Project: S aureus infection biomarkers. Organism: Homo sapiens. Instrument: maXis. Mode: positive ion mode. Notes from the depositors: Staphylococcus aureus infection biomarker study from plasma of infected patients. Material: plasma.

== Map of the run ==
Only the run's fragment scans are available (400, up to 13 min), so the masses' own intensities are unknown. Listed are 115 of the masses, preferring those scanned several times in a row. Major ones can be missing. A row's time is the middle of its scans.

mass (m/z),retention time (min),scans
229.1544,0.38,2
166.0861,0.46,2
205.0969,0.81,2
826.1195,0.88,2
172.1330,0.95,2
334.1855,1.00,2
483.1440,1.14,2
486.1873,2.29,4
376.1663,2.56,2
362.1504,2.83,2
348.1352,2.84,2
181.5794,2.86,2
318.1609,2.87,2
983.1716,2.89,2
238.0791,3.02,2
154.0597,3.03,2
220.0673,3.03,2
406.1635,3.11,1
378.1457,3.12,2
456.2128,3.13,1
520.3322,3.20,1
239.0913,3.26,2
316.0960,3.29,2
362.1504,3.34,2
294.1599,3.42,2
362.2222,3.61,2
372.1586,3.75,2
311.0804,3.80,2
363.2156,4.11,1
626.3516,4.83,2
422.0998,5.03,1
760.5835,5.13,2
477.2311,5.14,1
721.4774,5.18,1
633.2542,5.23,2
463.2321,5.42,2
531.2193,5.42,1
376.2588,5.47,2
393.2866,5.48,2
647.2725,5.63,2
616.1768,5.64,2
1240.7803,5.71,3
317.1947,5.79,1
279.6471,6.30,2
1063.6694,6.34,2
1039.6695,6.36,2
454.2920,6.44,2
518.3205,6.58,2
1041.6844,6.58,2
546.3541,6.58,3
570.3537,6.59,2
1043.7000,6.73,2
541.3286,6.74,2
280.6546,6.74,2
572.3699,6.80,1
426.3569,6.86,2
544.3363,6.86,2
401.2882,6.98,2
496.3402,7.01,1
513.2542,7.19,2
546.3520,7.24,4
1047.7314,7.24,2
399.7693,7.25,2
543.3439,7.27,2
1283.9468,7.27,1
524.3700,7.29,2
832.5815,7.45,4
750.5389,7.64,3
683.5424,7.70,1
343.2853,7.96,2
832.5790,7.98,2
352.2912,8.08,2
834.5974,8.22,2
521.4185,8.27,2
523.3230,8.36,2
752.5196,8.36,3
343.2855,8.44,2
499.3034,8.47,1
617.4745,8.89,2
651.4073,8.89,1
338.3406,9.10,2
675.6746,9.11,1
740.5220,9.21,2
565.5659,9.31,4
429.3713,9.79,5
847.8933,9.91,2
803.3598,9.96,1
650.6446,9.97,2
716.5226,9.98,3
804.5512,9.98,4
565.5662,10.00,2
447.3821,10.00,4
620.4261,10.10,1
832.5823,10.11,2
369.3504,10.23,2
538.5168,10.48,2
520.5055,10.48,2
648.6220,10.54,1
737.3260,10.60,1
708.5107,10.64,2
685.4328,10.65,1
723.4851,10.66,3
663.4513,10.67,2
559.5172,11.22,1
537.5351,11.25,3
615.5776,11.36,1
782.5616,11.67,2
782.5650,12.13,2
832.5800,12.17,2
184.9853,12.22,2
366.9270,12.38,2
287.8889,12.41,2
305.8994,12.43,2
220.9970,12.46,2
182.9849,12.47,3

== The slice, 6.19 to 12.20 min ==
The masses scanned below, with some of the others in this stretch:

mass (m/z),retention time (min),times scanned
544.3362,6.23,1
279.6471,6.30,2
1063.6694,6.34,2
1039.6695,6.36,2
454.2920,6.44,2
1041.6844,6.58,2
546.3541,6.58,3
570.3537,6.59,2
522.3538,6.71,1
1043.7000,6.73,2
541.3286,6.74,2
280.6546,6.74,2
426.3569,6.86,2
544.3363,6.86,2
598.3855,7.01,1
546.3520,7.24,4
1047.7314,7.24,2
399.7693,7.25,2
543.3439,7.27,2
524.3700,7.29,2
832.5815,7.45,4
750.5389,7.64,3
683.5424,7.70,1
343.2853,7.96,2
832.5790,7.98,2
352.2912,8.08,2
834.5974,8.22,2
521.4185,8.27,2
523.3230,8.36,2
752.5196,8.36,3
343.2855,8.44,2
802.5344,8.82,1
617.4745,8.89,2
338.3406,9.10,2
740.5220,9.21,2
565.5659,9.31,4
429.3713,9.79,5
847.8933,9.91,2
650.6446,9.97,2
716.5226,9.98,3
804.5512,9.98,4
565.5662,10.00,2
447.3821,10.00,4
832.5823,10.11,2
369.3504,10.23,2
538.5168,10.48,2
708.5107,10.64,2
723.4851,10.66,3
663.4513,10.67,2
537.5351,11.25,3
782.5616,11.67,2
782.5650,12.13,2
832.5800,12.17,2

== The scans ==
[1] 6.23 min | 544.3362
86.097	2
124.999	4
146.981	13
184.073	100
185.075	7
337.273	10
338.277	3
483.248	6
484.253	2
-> A weak lead: LPC 20:4, C28H50NO7P, [M+H]+. A better scan would help confirm this.
Peak formulas, by exact mass: 337.273 = C21H37O3+

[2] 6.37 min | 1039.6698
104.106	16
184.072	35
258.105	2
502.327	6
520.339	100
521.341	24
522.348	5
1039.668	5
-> Best ion formula, uncertain: C52H101N2O14P2+. Much of the strong signal is not assigned to this ion.

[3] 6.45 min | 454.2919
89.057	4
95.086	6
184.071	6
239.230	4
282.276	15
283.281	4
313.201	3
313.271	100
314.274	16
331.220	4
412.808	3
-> The ion is C21H45NO7P+. A better scan would help confirm this.

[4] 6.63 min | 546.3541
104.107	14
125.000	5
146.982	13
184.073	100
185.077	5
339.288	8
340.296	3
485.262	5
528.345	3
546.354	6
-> Likely the lipid LPC 20:3 (C28H52NO7P, [M+H]+).
Peak formulas, by exact mass: 104.107 = C5H14NO+; 125.000 = C2H6O4P+; 339.288 = C21H39O3+; 546.354 = precursor

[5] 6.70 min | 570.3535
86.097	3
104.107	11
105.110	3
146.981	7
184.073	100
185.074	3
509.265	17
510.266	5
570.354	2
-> Likely the lipid LPC 22:5 (C30H52NO7P, [M+H]+).
Peak formulas, by exact mass: 104.107 = C5H14NO+; 570.354 = precursor

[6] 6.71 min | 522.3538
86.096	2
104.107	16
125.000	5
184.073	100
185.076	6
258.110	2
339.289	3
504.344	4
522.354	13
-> Fragments are those of a lysophosphatidylcholine. Mass fits LPC 18:1, C26H52NO7P, as [M+H]+.
Peak formulas, by exact mass: 104.107 = C5H14NO+; 125.000 = C2H6O4P+; 522.354 = precursor

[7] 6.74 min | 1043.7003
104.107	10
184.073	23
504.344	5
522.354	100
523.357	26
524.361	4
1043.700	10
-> Comes out with scan 6, and together they fit one molecule, C26H52NO7P, as [M+H]+ there and [2M+H]+ here. So this ion is probably C52H105N2O14P2+.

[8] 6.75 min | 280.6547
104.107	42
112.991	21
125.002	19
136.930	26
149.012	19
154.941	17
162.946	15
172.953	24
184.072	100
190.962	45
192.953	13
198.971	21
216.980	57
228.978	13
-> Formula: undetermined. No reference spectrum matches.

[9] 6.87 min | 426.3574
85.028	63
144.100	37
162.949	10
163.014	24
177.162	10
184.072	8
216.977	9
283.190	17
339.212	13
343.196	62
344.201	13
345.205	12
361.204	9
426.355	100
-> The ion is C25H48NO4+.

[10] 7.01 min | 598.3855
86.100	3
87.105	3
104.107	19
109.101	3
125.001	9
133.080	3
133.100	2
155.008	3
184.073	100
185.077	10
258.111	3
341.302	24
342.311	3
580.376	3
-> [M+H]+ of LPC 24:5, C32H56NO7P (rule-based lipid annotation). The chain is known only by its carbons and double bonds.
Peak formulas, by exact mass: 104.107 = C5H14NO+

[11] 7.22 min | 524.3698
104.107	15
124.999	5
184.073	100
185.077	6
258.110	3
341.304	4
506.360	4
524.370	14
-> lysophosphatidylcholine; LPC 18:0; C26H54NO7P; [M+H]+. The spectrum gives chain length, not branching or attachment site.
Peak formulas, by exact mass: 104.107 = C5H14NO+; 124.999 = C2H6O4P+; 524.370 = precursor

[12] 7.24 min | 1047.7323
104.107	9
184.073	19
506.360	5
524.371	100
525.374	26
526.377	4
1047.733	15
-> Appears at about the same time as scan 11, and together they fit one molecule, C26H54NO7P, as [M+H]+ there and [2M+H]+ here. That would make the ion C52H109N2O14P2+.

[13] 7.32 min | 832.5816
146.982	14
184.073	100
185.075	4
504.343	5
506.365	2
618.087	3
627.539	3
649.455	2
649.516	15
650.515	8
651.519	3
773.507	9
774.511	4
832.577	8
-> Best ion formula, uncertain: C46H84NNaO8P+.
Peak formulas, by exact mass: 146.982 = C2H5NaO4P+; 773.507 = C43H75NaO8P+; 832.577 = precursor

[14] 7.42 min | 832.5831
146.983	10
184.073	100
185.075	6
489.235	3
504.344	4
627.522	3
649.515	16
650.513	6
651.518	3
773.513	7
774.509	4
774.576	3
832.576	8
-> Best ion formula, uncertain: C46H84NNaO8P+. Class: Glycerophospholipids.
Peak formulas, by exact mass: 773.513 = C43H75NaO8P+; 832.576 = precursor

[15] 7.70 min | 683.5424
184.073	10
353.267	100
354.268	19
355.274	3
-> The ion is C38H76NaO8+.

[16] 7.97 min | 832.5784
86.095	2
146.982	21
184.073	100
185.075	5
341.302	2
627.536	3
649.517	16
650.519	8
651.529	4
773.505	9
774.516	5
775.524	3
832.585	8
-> Best ion formula, uncertain: C46H84NNaO8P+.
Peak formulas, by exact mass: 146.982 = C2H5NaO4P+; 773.505 = C43H75NaO8P+; 832.585 = precursor

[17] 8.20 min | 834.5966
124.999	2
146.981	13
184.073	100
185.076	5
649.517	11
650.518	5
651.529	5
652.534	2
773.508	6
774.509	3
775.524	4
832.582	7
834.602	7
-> Lipid PC 40:6 (C48H84NO8P, [M+H]+); chains and positions are not fixed.
Peak formulas, by exact mass: 775.524 = C45H76O8P+; 834.602 = precursor

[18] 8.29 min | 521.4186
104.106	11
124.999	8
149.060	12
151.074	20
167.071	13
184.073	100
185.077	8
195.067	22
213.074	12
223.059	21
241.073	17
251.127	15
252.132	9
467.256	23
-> Formula: undetermined. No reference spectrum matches.

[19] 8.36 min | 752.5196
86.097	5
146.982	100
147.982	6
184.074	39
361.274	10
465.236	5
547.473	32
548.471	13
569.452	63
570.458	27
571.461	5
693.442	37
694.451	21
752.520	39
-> Best ion formula, uncertain: C42H75NO8P+.

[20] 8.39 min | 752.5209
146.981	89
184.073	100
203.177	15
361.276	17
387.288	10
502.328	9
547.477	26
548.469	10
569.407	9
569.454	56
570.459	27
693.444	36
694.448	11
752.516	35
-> Best ion formula, uncertain: C42H75NO8P+.
Peak formulas, by exact mass: 361.276 = C26H35N+•; 387.288 = C25H39O3+; 502.328 = C26H49NO6P+; 547.477 = C38H61NO+•; 548.469 = C34H62NO4+; 752.516 = precursor

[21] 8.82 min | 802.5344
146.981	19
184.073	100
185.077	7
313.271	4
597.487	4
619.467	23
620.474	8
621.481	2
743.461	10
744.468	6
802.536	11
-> The ion is C44H78NNaO8P+.
Peak formulas, by exact mass: 146.981 = C2H5NaO4P+; 620.474 = C35H68NNaO4P+; 743.461 = C41H69NaO8P+; 802.536 = precursor

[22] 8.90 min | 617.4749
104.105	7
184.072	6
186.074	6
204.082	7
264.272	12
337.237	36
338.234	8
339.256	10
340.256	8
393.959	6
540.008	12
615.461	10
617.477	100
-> Best ion formula, uncertain: C36H66NaO6+. A better scan would help confirm this.

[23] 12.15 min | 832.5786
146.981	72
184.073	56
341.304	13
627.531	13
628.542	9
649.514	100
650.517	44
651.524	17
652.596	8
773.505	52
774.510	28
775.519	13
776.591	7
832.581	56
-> Best ion formula, uncertain: C46H84NNaO8P+.
Peak formulas, by exact mass: 146.981 = C2H5NaO4P+; 341.304 = C21H41O3+; 773.505 = C43H75NaO8P+; 832.581 = precursor

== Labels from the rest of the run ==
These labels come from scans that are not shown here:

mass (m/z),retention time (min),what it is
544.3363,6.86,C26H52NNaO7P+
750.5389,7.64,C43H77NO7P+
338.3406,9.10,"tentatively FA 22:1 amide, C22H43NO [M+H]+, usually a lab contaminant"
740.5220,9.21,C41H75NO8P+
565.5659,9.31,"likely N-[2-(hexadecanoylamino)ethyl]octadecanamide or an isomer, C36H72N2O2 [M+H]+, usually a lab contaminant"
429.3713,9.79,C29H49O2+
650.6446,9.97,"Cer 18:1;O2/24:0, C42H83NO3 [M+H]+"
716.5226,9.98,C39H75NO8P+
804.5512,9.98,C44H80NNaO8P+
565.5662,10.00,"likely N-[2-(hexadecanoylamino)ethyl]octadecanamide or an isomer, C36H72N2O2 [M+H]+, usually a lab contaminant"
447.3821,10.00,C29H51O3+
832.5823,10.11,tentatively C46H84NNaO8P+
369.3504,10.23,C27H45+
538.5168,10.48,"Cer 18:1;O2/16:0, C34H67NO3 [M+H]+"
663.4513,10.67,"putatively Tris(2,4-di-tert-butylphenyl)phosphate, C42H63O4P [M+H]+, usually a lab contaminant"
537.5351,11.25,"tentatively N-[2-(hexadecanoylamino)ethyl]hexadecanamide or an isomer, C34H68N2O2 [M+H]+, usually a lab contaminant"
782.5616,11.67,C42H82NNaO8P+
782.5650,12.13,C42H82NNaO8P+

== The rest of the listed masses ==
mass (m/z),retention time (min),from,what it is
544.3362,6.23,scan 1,"tentatively LPC 20:4, C28H50NO7P [M+H]+"
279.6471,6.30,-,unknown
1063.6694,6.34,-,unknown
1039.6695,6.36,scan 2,tentatively C52H101N2O14P2+ (the spectrum may be mixed)
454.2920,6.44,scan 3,probably C21H45NO7P+
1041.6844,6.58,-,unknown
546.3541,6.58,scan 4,"likely LPC 20:3, C28H52NO7P [M+H]+"
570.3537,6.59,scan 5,"likely LPC 22:5, C30H52NO7P [M+H]+"
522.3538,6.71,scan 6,"LPC 18:1, C26H52NO7P [M+H]+"
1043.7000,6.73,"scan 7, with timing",probably [2M+H]+ of the molecule that gives 522.3538 (LPC 18:1)
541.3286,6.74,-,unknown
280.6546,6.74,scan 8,unknown
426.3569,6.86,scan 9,probably C25H48NO4+
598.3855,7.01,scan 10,"LPC 24:5, C32H56NO7P [M+H]+"
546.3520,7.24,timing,probably [M+Na]+ of the molecule that gives 524.3700 (LPC 18:0)
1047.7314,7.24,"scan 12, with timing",probably [2M+H]+ of the molecule that gives 524.3700 (LPC 18:0)
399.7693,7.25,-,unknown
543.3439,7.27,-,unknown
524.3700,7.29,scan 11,"LPC 18:0, C26H54NO7P [M+H]+"
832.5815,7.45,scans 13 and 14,tentatively C46H84NNaO8P+
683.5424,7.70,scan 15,C38H76NaO8+
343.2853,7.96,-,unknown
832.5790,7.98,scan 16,tentatively C46H84NNaO8P+
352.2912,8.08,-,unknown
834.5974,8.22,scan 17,"PC 40:6, C48H84NO8P [M+H]+"
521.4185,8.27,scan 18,unknown
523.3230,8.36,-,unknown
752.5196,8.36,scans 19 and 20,tentatively C42H75NO8P+
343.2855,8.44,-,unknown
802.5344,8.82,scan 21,C44H78NNaO8P+
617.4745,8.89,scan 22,tentatively C36H66NaO6+
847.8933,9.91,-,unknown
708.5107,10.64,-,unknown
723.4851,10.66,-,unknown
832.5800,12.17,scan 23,tentatively C46H84NNaO8P+

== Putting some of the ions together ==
- At 6.71 min, 2 masses probably come from one molecule, LPC 18:1 (C26H52NO7P): 522.3538 [M+H]+ and 1043.7000 [2M+H]+.
- At 7.29 min, 3 masses probably come from one molecule, LPC 18:0 (C26H54NO7P): 524.3700 [M+H]+, 546.3520 [M+Na]+ and 1047.7314 [2M+H]+.